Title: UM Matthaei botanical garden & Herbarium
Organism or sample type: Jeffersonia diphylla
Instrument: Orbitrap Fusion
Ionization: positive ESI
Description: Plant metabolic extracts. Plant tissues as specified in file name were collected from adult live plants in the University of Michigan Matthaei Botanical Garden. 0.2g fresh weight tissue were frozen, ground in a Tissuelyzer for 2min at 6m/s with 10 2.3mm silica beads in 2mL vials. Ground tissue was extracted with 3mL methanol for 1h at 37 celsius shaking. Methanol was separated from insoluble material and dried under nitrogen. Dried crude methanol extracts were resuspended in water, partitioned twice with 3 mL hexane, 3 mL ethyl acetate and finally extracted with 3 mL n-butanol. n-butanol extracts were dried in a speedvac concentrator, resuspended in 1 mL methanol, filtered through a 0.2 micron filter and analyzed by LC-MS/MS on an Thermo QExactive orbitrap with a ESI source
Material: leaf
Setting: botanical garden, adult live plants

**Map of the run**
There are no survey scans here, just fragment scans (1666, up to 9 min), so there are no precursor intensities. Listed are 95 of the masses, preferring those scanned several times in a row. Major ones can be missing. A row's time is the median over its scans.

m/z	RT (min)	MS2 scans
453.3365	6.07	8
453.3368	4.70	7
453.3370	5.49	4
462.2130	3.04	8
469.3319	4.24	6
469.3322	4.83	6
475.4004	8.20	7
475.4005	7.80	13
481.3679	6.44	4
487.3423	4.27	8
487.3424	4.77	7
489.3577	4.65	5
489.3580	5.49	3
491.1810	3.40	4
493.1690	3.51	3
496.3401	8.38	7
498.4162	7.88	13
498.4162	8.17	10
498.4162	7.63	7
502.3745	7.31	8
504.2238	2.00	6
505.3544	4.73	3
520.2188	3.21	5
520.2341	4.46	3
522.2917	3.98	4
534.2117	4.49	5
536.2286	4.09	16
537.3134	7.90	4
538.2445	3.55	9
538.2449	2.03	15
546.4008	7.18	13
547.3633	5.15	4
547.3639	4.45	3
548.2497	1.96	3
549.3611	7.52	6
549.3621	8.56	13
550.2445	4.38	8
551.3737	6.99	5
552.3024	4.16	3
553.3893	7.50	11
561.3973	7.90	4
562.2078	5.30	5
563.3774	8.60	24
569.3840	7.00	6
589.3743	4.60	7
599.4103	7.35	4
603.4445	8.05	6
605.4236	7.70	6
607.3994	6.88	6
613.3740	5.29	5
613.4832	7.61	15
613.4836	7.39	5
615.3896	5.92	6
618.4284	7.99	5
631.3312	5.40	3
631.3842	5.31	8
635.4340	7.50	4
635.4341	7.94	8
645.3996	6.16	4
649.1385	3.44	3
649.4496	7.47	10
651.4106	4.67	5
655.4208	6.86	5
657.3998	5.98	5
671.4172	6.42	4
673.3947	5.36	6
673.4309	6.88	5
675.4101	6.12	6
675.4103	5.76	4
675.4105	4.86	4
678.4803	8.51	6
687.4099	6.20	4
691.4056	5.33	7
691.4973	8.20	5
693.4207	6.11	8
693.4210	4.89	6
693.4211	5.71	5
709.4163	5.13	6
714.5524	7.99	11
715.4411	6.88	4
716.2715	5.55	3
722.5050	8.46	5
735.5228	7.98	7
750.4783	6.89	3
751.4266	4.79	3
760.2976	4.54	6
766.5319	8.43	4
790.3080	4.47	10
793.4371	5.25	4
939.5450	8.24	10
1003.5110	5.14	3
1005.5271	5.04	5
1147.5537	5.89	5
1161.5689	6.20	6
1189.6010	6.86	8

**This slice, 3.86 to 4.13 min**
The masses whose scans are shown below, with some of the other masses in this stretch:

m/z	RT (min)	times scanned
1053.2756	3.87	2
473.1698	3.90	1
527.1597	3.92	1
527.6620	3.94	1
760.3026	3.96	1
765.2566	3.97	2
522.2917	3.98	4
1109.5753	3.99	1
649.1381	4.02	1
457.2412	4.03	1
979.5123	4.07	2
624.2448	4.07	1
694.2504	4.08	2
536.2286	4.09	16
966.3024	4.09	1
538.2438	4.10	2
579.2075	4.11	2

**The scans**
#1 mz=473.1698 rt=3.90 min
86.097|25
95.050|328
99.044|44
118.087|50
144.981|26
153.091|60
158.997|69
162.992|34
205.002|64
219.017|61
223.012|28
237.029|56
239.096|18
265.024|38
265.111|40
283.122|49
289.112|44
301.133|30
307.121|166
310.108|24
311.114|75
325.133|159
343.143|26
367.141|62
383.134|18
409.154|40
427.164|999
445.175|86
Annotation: Precursor loses CH2O2 to 427.164. By mass alone: 118.087 C5H12NO2+, 95.050 C6H7O+. Tentative formulas, best first: C19H29N4O8S+, score 0.18.

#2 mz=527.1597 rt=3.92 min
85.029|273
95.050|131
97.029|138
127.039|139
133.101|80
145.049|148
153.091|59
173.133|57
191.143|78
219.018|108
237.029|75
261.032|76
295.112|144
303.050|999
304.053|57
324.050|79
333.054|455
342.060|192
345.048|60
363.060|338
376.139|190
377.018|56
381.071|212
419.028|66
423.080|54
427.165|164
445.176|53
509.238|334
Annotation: By mass alone: 127.039 C6H7O3+, 97.029 C5H5O2+, 95.050 C6H7O+, 85.029 C4H5O2+.

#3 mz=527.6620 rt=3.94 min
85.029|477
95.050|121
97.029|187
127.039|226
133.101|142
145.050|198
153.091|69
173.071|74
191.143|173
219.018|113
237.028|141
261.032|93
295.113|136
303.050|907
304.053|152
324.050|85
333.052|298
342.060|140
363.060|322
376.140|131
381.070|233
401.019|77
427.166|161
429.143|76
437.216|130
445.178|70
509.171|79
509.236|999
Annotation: By mass alone: 97.029 C5H5O2+, 95.050 C6H7O+, 85.029 C4H5O2+.

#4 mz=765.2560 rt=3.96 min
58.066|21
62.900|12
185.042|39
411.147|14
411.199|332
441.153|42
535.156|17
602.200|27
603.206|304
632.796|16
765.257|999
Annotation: [M+Na]+ of C34H46O18; a weak lead is Eleutheroside E, COc1cc(C2OCC3C(c4cc(OC)c(OC5OC(CO)C(O)C(O)C5O)c(OC)c4)OCC23)cc(OC)c1OC1OC(CO)C(O)C(O)C1O or something close to it. Estimated probability 0.68. Class: Lignan glycosides.
Annotated peaks: 185.042 C6H10NaO5+; 411.147 C14H28NaO12+; 411.199 C19H32NaO8+; 441.153 C22H26NaO8+; 603.206 C28H36NaO13+; 765.257 precursor

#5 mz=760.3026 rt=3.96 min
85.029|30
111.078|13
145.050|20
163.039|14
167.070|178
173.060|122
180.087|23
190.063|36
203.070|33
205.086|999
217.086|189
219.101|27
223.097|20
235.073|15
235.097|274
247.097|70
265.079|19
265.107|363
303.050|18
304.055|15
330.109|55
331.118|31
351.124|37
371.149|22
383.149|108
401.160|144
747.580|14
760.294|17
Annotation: Appears at about the same time as scan 4, and the two masses fit one molecule, C34H46O18, as [M+Na]+ there and [M+NH4]+ here. Eleutheroside E, C34H46O18, [M+NH4]+, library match (level 2). SMILES COc1cc(C2OCC3C(c4cc(OC)c(OC5OC(CO)C(O)C(O)C5O)c(OC)c4)OCC23)cc(OC)c1OC1OC(CO)C(O)C(O)C1O Stereochemistry is not determined.
Annotated peaks: 167.070 C9H11O3+; 173.060 C11H9O2+; 203.070 C12H11O3+; 205.086 C12H13O3+; 217.086 C13H13O3+; 219.101 C13H15O3+; 235.097 C13H15O4+; 247.097 C14H15O4+; 265.107 C14H17O5+; 331.118 C18H19O6+; 351.124 C21H19O5+; 371.149 C21H23O6+; 383.149 C22H23O6+; 401.160 C22H25O7+; 760.294 precursor

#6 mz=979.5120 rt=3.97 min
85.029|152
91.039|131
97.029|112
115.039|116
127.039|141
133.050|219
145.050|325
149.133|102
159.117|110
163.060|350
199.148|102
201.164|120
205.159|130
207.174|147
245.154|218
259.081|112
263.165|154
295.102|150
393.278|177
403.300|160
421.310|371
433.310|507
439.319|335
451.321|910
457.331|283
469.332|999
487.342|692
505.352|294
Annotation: Likely formula C47H78O21 ([M+H]+, ion C47H79O21+). Estimated probability 0.96. Class: Prenol lipids.
Annotated peaks: 85.029 C4H5O2+; 91.039 C3H7O3+; 97.029 C5H5O2+; 115.039 C5H7O3+; 127.039 C6H7O3+; 133.050 C5H9O4+; 145.050 C6H9O4+; 163.060 C6H11O5+; 199.148 C15H19+; 207.174 C14H23O+; 245.154 C16H21O2+; 259.081 C11H15O7+; 263.165 C16H23O3+; 295.102 C11H19O9+; 393.278 C27H37O2+; 403.300 C29H39O+; 421.310 C29H41O2+; 433.310 C30H41O2+; 439.319 C29H43O3+; 451.321 C30H43O3+; 457.331 C29H45O4+; 469.332 C30H45O4+; 487.342 C30H47O5+; 505.352 C30H49O6+

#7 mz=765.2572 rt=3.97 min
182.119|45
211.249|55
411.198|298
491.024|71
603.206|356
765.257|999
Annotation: Appears at about the same time as scan 5, and together they fit one molecule, C34H46O18, as [M+NH4]+ there and [M+Na]+ here. [M+Na]+ of C34H46O18; a weak lead is Eleutheroside E, COc1cc(C2OCC3C(c4cc(OC)c(OC5OC(CO)C(O)C(O)C5O)c(OC)c4)OCC23)cc(OC)c1OC1OC(CO)C(O)C(O)C1O or something close to it. Estimated probability 0.64.
Annotated peaks: 603.206 C28H36NaO13+; 765.257 precursor
Ranked candidates for C34H46O18 [M+Na]+: Eleutheroside E, COc1cc(C2OCC3C(c4cc(OC)c(OC5OC(CO)C(O)C(O)C5O)c(OC)c4)OCC23)cc(OC)c1OC1OC(CO)C(O)C(O)C1O 0.32; none of these 0.68

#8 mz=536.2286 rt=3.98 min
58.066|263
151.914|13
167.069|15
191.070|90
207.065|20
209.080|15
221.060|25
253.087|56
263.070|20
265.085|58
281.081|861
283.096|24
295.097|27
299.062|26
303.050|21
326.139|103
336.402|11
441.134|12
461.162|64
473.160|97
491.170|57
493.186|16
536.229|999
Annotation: Best ion formula, uncertain: C30H34NO8+. Estimated probability 0.76.
Annotated peaks: 58.066 C3H8N+; 191.070 C11H11O3+; 253.087 C16H13O3+; 265.085 C17H13O3+; 281.081 C17H13O4+; 326.139 C19H20NO4+; 461.162 C27H25O7+ (loss of C3H9NO); 473.160 C28H25O7+; 491.170 C28H27O8+ (loss of C2H7N); 536.229 precursor

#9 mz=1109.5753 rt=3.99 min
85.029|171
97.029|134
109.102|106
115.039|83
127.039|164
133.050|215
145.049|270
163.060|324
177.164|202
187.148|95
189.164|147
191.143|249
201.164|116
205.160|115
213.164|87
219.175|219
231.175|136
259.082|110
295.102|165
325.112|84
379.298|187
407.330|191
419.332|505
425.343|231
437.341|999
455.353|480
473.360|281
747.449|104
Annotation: Likely formula C53H88O24 ([M+H]+, ion C53H89O24+). Estimated probability 0.98. Class: Prenol lipids.
Annotated peaks: 85.029 C4H5O2+; 97.029 C5H5O2+; 109.102 C8H13+; 115.039 C5H7O3+; 127.039 C6H7O3+; 133.050 C5H9O4+; 145.049 C6H9O4+; 163.060 C6H11O5+; 177.164 C13H21+; 191.143 C13H19O+; 213.164 C16H21+; 219.175 C15H23O+; 231.175 C16H23O+; 259.082 C11H15O7+; 295.102 C11H19O9+; 325.112 C12H21O10+; 379.298 C27H39O+; 407.330 C29H43O+; 419.332 C30H43O+; 425.343 C29H45O2+; 437.341 C30H45O2+; 455.353 C30H47O3+

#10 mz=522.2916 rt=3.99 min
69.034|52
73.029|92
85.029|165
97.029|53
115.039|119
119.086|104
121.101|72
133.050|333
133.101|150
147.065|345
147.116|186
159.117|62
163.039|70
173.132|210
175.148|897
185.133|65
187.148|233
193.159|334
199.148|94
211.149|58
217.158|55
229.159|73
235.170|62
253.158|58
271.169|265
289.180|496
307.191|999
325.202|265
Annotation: Likely formula C24H40O11 ([M+NH4]+, ion C24H44NO11+). Estimated probability 0.97.
Annotated peaks: 69.034 C4H5O+; 73.029 C3H5O2+; 85.029 C4H5O2+; 97.029 C5H5O2+; 115.039 C5H7O3+; 119.086 C9H11+; 133.050 C5H9O4+; 147.065 C6H11O4+; 163.039 C9H7O3+; 175.148 C13H19+; 185.133 C14H17+; 193.159 C13H21O+; 199.148 C15H19+; 211.149 C16H19+; 217.158 C15H21O+; 229.159 C16H21O+; 235.170 C15H23O2+; 253.158 C18H21O+; 271.169 C18H23O2+; 325.202 C18H29O5+

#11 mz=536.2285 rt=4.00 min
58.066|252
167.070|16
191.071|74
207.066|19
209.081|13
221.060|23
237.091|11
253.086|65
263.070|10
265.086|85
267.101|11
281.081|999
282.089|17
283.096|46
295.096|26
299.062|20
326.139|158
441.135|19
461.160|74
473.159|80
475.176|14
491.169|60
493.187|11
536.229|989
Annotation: Best ion formula, uncertain: C30H34NO8+. Estimated probability 0.76.
Annotated peaks: 58.066 C3H8N+; 191.071 C11H11O3+; 253.086 C16H13O3+; 265.086 C17H13O3+; 281.081 C17H13O4+; 283.096 C17H15O4+; 326.139 C19H20NO4+; 461.160 C27H25O7+ (loss of C3H9NO); 473.159 C28H25O7+; 491.169 C28H27O8+ (loss of C2H7N); 536.229 precursor

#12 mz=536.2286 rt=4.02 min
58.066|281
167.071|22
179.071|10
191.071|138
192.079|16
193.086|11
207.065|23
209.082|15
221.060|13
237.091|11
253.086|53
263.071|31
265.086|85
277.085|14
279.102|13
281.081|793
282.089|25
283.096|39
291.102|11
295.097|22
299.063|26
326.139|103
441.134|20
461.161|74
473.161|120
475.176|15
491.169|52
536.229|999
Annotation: Best ion formula, uncertain: C30H34NO8+. Estimated probability 0.76.
Annotated peaks: 58.066 C3H8N+; 191.071 C11H11O3+; 253.086 C16H13O3+; 265.086 C17H13O3+; 281.081 C17H13O4+; 283.096 C17H15O4+; 326.139 C19H20NO4+; 461.161 C27H25O7+ (loss of C3H9NO); 473.161 C28H25O7+; 491.169 C28H27O8+ (loss of C2H7N); 536.229 precursor

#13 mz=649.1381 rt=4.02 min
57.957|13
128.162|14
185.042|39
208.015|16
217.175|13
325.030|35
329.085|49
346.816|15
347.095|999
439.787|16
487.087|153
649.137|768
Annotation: Likely Quercetin 3-O-sophoroside, O=c1c(OC2OC(CO)C(O)C(O)C2OC2OC(CO)C(O)C(O)C2O)c(-c2ccc(O)c(O)c2)oc2cc(O)cc(O)c12 or a close isomer (C27H30O17, [M+Na]+). Estimated probability 0.85. Class: Flavonoids.
Annotated peaks: 329.085 C12H18NaO9+; 347.095 C12H20NaO10+; 649.137 precursor

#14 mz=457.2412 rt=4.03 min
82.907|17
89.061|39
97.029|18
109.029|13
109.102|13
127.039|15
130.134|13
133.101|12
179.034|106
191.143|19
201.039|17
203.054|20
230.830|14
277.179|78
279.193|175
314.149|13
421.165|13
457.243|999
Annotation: Likely formula C21H38O9 ([M+Na]+, ion C21H38NaO9+). A better scan would help confirm this. Estimated probability 0.83.
Annotated peaks: 89.061 C4H9O2+; 97.029 C5H5O2+; 109.029 C6H5O2+; 109.102 C8H13+; 127.039 C6H7O3+; 179.034 C9H7O4+; 191.143 C13H19O+; 201.039 C8H9O6+; 277.179 C15H26NaO3+; 279.193 C15H28NaO3+; 457.243 precursor

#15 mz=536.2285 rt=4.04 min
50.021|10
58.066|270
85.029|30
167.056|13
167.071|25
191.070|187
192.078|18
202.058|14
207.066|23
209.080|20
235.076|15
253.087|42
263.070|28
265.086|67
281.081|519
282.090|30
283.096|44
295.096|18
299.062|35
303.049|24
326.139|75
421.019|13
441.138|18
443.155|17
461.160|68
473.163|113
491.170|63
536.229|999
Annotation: Best ion formula, uncertain: C30H34NO8+. Estimated probability 0.76.
Annotated peaks: 58.066 C3H8N+; 85.029 C4H5O2+; 167.071 C9H11O3+; 191.070 C11H11O3+; 207.066 C11H11O4+; 253.087 C16H13O3+; 263.070 C17H11O3+; 265.086 C17H13O3+; 281.081 C17H13O4+; 283.096 C17H15O4+; 326.139 C19H20NO4+; 461.160 C27H25O7+ (loss of C3H9NO); 491.170 C28H27O8+ (loss of C2H7N); 536.229 precursor

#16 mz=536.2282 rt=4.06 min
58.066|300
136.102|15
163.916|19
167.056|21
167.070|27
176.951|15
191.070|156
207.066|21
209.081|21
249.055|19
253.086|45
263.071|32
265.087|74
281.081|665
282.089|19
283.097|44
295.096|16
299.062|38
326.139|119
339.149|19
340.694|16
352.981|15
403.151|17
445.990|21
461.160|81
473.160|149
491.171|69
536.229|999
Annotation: Best ion formula, uncertain: C30H34NO8+. Estimated probability 0.76.
Annotated peaks: 58.066 C3H8N+; 167.070 C9H11O3+; 191.070 C11H11O3+; 253.086 C16H13O3+; 263.071 C17H11O3+; 265.087 C17H13O3+; 281.081 C17H13O4+; 283.097 C17H15O4+; 326.139 C19H20NO4+; 461.160 C27H25O7+ (loss of C3H9NO); 473.160 C28H25O7+; 491.171 C28H27O8+ (loss of C2H7N); 536.229 precursor

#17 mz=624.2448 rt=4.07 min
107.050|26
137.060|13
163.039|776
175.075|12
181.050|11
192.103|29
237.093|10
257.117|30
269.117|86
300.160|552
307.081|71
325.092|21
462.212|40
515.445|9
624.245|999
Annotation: Tentative formulas, best first: C33H38NO11+, score 0.50; C26H43NO14P+, score 0.12. Assuming C33H38NO11+: fragment formulas: 462.212 C24H32NO8+, 307.081 C15H15O7+, 300.160 C18H22NO3+, 269.117 C17H17O3+, 163.039 C9H7O3+.

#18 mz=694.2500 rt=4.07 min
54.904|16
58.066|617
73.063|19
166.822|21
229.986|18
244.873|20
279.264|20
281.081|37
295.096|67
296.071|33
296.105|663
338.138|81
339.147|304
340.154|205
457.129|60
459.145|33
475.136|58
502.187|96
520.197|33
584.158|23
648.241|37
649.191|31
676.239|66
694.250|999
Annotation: Tentative formulas, best first: C36H40NO13+, score 0.81. The first would be C36H39NO13 as [M+H]+. Assuming C36H40NO13+: assigned product ions: 676.239 C36H38NO12+, 649.191 C34H33O13+, 648.241 C35H38NO11+, 520.197 C29H30NO8+, 502.187 C29H28NO7+, 459.145 C27H23O7+, 457.129 C27H21O7+, 340.154 C20H22NO4+, 338.138 C20H20NO4+, 295.096 C18H15O4+, 281.081 C17H13O4+, 58.066 C3H8N+.

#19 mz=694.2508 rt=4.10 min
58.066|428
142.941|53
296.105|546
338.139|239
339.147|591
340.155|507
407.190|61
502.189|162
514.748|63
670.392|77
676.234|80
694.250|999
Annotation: By mass alone: 58.066 C3H8N+. Tentative formulas, best first: C36H40NO13+, score 0.27.

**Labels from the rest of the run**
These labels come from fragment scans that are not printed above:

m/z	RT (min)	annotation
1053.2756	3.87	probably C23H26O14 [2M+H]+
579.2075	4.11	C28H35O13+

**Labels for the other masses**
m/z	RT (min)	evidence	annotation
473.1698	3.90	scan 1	no label
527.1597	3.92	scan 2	no label
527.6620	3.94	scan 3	no label
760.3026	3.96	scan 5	putatively Eleutheroside E or an isomer, C34H46O18 [M+NH4]+
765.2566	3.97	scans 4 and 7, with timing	probably [M+Na]+ of the molecule that gives 760.3026 (putatively Eleutheroside E or an isomer)
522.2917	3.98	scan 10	probably C24H40O11 [M+NH4]+
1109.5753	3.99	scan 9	probably C53H88O24 [M+H]+
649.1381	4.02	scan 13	likely Quercetin 3-O-sophoroside or an isomer, C27H30O17 [M+Na]+
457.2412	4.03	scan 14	probably C21H38O9 [M+Na]+
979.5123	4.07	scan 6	probably C47H78O21 [M+H]+
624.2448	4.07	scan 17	no label
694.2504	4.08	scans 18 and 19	no label
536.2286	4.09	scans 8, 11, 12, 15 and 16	tentatively C30H34NO8+
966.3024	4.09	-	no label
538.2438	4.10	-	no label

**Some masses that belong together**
- At 3.96 min, 2 masses probably come from one molecule, putatively Eleutheroside E or an isomer (C34H46O18): 760.3026 [M+NH4]+ and 765.2566 [M+Na]+.